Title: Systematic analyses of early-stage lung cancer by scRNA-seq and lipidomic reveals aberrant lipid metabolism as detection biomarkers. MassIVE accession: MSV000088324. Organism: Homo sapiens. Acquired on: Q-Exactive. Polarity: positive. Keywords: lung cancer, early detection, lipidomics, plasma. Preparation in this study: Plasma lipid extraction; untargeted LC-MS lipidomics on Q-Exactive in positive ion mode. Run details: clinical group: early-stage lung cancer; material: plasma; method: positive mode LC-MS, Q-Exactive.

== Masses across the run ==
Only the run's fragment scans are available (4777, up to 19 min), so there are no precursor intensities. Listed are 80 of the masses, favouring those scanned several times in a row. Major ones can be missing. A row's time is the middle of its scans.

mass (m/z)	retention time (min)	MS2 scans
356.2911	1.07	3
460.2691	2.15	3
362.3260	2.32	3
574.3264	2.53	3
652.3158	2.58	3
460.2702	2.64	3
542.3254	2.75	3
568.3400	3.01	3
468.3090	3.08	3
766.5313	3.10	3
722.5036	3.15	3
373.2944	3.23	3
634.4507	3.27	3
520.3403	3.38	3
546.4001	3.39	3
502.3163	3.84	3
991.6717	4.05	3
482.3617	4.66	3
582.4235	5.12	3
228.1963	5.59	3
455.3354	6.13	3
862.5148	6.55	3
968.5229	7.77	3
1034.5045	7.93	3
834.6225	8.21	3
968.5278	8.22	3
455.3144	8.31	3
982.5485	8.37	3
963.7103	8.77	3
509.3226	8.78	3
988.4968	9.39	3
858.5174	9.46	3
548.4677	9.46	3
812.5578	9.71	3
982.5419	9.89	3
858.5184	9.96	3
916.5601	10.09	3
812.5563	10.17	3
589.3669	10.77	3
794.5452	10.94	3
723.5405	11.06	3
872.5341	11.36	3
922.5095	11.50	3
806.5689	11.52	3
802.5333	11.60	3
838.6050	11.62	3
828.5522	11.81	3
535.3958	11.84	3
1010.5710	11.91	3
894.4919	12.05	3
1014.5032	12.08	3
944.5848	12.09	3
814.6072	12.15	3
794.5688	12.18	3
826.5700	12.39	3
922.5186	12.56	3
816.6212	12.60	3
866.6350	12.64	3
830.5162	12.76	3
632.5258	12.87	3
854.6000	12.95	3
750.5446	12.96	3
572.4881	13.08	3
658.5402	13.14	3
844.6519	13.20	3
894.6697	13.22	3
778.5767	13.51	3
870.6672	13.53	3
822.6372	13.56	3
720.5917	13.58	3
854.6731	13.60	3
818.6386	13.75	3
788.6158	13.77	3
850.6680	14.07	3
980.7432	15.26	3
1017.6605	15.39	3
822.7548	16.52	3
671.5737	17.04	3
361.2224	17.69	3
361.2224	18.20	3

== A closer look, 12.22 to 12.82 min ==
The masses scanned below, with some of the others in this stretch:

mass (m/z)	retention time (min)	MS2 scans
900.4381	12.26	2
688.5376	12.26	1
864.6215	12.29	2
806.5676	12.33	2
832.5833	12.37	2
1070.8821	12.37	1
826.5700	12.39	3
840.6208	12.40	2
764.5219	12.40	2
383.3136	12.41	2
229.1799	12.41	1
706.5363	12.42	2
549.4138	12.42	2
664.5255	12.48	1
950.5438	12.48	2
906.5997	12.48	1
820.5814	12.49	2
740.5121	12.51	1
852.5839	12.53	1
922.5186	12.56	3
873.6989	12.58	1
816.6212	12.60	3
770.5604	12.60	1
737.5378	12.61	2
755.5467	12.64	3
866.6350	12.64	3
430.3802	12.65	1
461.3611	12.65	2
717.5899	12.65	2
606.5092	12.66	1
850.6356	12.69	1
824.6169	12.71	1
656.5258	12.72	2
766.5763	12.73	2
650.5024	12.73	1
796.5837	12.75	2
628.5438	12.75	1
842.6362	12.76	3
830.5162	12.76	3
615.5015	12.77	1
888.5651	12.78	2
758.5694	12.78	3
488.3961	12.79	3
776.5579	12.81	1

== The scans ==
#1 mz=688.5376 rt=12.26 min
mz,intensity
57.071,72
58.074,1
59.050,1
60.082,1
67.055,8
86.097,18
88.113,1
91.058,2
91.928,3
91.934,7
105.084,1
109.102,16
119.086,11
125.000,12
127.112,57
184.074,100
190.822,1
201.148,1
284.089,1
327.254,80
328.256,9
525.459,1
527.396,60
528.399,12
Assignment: By mass alone: 119.086 C9H11+, 109.102 C8H13+, 86.097 C5H12N+, 67.055 C5H7+, 57.071 C4H9+. Formula: undetermined. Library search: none.

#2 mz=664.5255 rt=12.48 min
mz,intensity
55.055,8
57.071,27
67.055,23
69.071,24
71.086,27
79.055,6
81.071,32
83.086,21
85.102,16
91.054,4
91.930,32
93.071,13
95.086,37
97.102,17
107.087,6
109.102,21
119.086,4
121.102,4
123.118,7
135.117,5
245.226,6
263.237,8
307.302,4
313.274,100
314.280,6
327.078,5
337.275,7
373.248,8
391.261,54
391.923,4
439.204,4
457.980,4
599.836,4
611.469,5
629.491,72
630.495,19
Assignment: Mass differences fit H2O + NH3 to 629.491. By mass alone: 123.118 C9H15+, 109.102 C8H13+, 107.087 C8H11+, 97.102 C7H13+, 95.086 C7H11+, 93.071 C7H9+, 85.102 C6H13+, 83.086 C6H11+, 81.071 C6H9+, 79.055 C6H7+, 71.086 C5H11+, 69.071 C5H9+, 67.055 C5H7+, 57.071 C4H9+, 55.055 C4H7+. Formula candidates: C38H70N3O6+ 0.10. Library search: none.

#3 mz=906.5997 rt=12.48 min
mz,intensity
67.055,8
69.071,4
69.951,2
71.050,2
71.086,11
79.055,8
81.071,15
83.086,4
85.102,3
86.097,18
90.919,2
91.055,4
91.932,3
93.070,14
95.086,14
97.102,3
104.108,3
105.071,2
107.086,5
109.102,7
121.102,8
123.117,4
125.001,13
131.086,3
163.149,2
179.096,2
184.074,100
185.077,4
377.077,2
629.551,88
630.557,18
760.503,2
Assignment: Tentative composition C47H89NO13P+.
Peak assignments:
- 67.055 = C5H7+
- 69.071 = C5H9+
- 71.086 = C5H11+
- 79.055 = C6H7+
- 81.071 = C6H9+
- 83.086 = C6H11+
- 93.070 = C7H9+
- 95.086 = C7H11+
- 107.086 = C8H11+
- 109.102 = C8H13+
- 121.102 = C9H13+
- 125.001 = C2H6O4P+
- 184.074 = C5H15NO4P+
- 629.551 = C41H73O4+

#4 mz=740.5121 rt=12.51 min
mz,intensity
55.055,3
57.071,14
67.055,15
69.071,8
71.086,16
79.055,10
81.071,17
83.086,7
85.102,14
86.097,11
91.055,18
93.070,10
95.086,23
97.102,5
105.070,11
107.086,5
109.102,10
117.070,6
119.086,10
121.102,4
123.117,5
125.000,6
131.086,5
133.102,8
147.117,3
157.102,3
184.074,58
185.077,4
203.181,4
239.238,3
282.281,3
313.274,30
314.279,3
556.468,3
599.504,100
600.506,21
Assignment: By mass alone: 133.102 C10H13+, 119.086 C9H11+, 117.070 C9H9+, 109.102 C8H13+, 107.086 C8H11+, 105.070 C8H9+, 95.086 C7H11+, 93.070 C7H9+, 91.055 C7H7+, 86.097 C5H12N+, 85.102 C6H13+, 83.086 C6H11+, 81.071 C6H9+, 79.055 C6H7+, 71.086 C5H11+, 69.071 C5H9+, 67.055 C5H7+, 57.071 C4H9+. Commonly read as 91.055 (benzyl or tropylium), though other structures fit. Formula: undetermined. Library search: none.

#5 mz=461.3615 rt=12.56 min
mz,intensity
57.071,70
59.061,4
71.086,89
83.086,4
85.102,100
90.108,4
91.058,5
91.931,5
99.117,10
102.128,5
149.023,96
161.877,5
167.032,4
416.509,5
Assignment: Tentatively CC(C)CCCCCCCCOC(=O)c1ccccc1C(=O)OCCCCCCCC(C)C or a related isomer (C29H48O4, [M+H]+).
Possible structures for C29H48O4 [M+H]+ (probability):
- 0.11 CC(C)CCCCCCCCOC(=O)c1ccccc1C(=O)OCCCCCCCC(C)C
- 0.08 1-O-decyl 2-O-undecyl benzene-1,2-dicarboxylate, CCCCCCCCCCCOC(=O)c1ccccc1C(=O)OCCCCCCCCCC
- 0.05 CC(C)CCCCCCCCCCOC(=O)c1ccccc1C(=O)OCCCCCC(C)C
- 0.04 1-O-decyl 2-O-(9-methyldecyl) benzene-1,2-dicarboxylate, CCCCCCCCCCOC(=O)c1ccccc1C(=O)OCCCCCCCCC(C)C
- 0.03 2-O-(8-methylnonyl) 1-O-undecyl benzene-1,2-dicarboxylate, CCCCCCCCCCCOC(=O)c1ccccc1C(=O)OCCCCCCCC(C)C
- 0.69 none of these
Peak assignments:
- 57.071 = C4H9+
- 71.086 = C5H11+
- 85.102 = C6H13+
- 99.117 = C7H15+
- 149.023 = C8H5O3+

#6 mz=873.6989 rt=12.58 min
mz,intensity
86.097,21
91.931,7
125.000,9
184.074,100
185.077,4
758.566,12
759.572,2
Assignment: Likely formula C49H94NO8P ([M+NH4]+, ion C49H98N2O8P+).
Peak assignments:
- 86.097 = C5H12N+
- 125.000 = C2H6O4P+
- 184.074 = C5H15NO4P+

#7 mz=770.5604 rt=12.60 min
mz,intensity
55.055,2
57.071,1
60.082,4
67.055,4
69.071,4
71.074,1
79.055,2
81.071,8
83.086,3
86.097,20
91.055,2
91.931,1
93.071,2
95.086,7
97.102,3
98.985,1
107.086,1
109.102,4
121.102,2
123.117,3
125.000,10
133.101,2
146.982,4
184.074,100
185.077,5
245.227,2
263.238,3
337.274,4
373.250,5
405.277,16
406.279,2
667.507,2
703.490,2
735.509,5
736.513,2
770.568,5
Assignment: By mass alone: 95.086 C7H11+, 86.097 C5H12N+, 81.071 C6H9+. Formula: undetermined. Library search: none.

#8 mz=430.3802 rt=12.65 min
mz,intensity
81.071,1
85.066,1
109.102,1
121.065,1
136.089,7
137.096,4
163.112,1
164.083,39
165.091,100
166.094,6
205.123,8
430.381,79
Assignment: Formula candidates: C27H48N3O+ 0.55. Top candidate: [M+H]+ of C27H47N3O. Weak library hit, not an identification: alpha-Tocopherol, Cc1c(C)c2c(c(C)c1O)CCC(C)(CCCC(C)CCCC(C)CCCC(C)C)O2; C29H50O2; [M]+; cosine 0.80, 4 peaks.

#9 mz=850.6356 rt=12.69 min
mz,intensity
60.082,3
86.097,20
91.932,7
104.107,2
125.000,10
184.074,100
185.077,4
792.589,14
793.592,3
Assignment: Tentative composition C49H89NO8P+. This scan alone may not settle the call.
Peak assignments:
- 86.097 = C5H12N+
- 125.000 = C2H6O4P+
- 184.074 = C5H15NO4P+
- 792.589 = C46H83NO7P+ (loss of C3H6O)

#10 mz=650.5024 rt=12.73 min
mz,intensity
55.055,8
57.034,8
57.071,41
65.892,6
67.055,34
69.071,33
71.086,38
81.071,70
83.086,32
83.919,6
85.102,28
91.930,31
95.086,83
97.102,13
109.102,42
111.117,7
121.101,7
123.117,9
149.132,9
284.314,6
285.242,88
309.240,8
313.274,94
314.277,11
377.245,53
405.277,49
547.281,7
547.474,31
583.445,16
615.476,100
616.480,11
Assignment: By mass alone: 123.117 C9H15+, 111.117 C8H15+, 109.102 C8H13+, 97.102 C7H13+, 95.086 C7H11+, 85.102 C6H13+, 83.086 C6H11+, 81.071 C6H9+, 71.086 C5H11+, 69.071 C5H9+, 67.055 C5H7+, 57.071 C4H9+, 57.034 C3H5O+, 55.055 C4H7+. Formula: undetermined. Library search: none.

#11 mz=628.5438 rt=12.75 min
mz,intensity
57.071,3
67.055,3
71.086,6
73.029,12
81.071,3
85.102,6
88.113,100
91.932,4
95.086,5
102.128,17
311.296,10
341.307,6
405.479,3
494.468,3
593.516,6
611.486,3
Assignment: By mass alone: 102.128 C6H16N+, 95.086 C7H11+, 88.113 C5H14N+, 85.102 C6H13+, 73.029 C3H5O2+, 71.086 C5H11+. Formula: undetermined. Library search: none.

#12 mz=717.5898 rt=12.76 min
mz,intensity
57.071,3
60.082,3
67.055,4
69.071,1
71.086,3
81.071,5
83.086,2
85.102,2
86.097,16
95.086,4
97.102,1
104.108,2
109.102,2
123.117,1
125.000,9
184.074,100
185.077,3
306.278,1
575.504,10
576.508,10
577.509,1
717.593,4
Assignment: sphingomyelin; SM 35:1;O2; C40H81N2O6P; [M+H]+. Only the total of carbons and double bonds is known.
Peak assignments:
- 67.055 = C5H7+
- 81.071 = C6H9+
- 86.097 = C5H12N+
- 95.086 = C7H11+
- 125.000 = C2H6O4P+
- 184.074 = C5H15NO4P+
- 717.593 = C40H82N2O6P+ precursor

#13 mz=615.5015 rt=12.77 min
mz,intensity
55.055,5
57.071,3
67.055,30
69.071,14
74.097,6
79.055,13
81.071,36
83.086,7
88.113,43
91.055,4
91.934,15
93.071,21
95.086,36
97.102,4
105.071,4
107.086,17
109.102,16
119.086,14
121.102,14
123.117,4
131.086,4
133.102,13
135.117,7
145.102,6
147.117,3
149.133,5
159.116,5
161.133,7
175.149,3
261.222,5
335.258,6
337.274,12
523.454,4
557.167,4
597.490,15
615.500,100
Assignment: Composition C39H67O5+; not identified further.
Peak assignments:
- 55.055 = C4H7+
- 57.071 = C4H9+
- 67.055 = C5H7+
- 69.071 = C5H9+
- 79.055 = C6H7+
- 81.071 = C6H9+
- 83.086 = C6H11+
- 91.055 = C7H7+
- 93.071 = C7H9+
- 95.086 = C7H11+
- 97.102 = C7H13+
- 105.071 = C8H9+
- 107.086 = C8H11+
- 109.102 = C8H13+
- 119.086 = C9H11+
- 121.102 = C9H13+
- 123.117 = C9H15+
- 131.086 = C10H11+
- 133.102 = C10H13+
- 135.117 = C10H15+
- 145.102 = C11H13+
- 147.117 = C11H15+
- 149.133 = C11H17+
- 161.133 = C12H17+
- 175.149 = C13H19+
- 261.222 = C18H29O+
- 335.258 = C21H35O3+
- 337.274 = C21H37O3+
- 523.454 = C36H59O2+ (loss of C3H8O3)
- 597.490 = C39H65O4+ (loss of H2O)
- 615.500 = C39H67O5+ precursor

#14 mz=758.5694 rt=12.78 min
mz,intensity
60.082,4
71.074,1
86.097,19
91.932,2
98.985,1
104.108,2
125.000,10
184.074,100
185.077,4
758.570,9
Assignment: Level 3: PC 34:2 | C42H80NO8P | [M+H]+. Sum composition; the individual chains are not resolved.
Peak assignments:
- 60.082 = C3H10N+
- 86.097 = C5H12N+
- 125.000 = C2H6O4P+
- 184.074 = C5H15NO4P+
- 758.570 = C42H81NO8P+ precursor

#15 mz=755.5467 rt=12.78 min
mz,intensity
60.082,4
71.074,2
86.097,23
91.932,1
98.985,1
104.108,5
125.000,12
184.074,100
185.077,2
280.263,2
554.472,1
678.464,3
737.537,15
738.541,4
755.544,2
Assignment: Appears at about the same time as scan 12, and the two masses fit one molecule, C40H81N2O6P, as [M+H]+ there and [M+K]+ here. From this scan alone: Mass differences fit H2O to 737.537. By mass alone: 104.108 C5H14NO+, 86.097 C5H12N+. Formula: undetermined. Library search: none.

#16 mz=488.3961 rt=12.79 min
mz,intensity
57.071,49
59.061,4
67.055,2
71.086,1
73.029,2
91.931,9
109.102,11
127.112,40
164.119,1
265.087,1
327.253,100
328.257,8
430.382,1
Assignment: Tentative composition C27H54NO6+.
Peak assignments:
- 57.071 = C4H9+
- 109.102 = C8H13+
- 127.112 = C8H15O+
- 327.253 = C19H35O4+

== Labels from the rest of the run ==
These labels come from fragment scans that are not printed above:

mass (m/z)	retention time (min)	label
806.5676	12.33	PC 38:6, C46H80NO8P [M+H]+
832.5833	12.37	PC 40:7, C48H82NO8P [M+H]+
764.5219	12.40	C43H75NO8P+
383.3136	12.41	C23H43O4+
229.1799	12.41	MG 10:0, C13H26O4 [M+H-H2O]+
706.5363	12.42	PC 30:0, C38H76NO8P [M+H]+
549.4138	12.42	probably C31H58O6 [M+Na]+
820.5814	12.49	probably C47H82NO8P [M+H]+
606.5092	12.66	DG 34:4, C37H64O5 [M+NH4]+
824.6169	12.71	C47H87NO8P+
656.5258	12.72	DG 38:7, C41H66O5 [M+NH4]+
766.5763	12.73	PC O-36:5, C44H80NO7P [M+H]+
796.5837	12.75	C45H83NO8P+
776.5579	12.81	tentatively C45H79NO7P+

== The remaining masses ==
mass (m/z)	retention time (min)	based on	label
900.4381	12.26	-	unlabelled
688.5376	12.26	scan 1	unlabelled
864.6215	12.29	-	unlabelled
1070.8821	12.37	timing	probably [2M+NH4]+ of the molecule that gives 549.4138 (C31H58O6)
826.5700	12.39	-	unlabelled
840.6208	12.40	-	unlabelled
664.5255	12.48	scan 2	unlabelled
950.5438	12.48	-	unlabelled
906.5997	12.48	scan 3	tentatively C47H89NO13P+
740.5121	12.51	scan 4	unlabelled
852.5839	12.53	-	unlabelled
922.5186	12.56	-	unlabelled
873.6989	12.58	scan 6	probably C49H94NO8P [M+NH4]+
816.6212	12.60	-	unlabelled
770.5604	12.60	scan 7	unlabelled
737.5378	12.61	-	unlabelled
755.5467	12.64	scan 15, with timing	probably [M+K]+ of the molecule that gives 717.5899 (SM 35:1;O2)
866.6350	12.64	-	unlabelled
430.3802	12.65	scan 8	unlabelled
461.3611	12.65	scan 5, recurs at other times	tentatively CC(C)CCCCCCCCOC(=O)c1ccccc1C(=O)OCCCCCCCC(C)C or an isomer, C29H48O4 [M+H]+, usually a lab contaminant (perhaps background, or a peak's tail)
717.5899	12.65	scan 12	SM 35:1;O2, C40H81N2O6P [M+H]+
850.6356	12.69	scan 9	tentatively C49H89NO8P+
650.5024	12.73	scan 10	unlabelled
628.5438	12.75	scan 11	unlabelled
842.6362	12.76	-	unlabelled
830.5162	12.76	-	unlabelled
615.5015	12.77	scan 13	C39H67O5+
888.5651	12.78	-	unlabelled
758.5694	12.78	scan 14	PC 34:2, C42H80NO8P [M+H]+
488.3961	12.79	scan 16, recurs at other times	tentatively C27H54NO6+ (perhaps background, or a peak's tail)

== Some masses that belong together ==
- At 12.42 min, 2 masses probably come from one molecule, C31H58O6: 549.4138 [M+Na]+ and 1070.8821 [2M+NH4]+.
- At 12.65 min, 2 masses probably come from one molecule, SM 35:1;O2 (C40H81N2O6P): 717.5899 [M+H]+ and 755.5467 [M+K]+.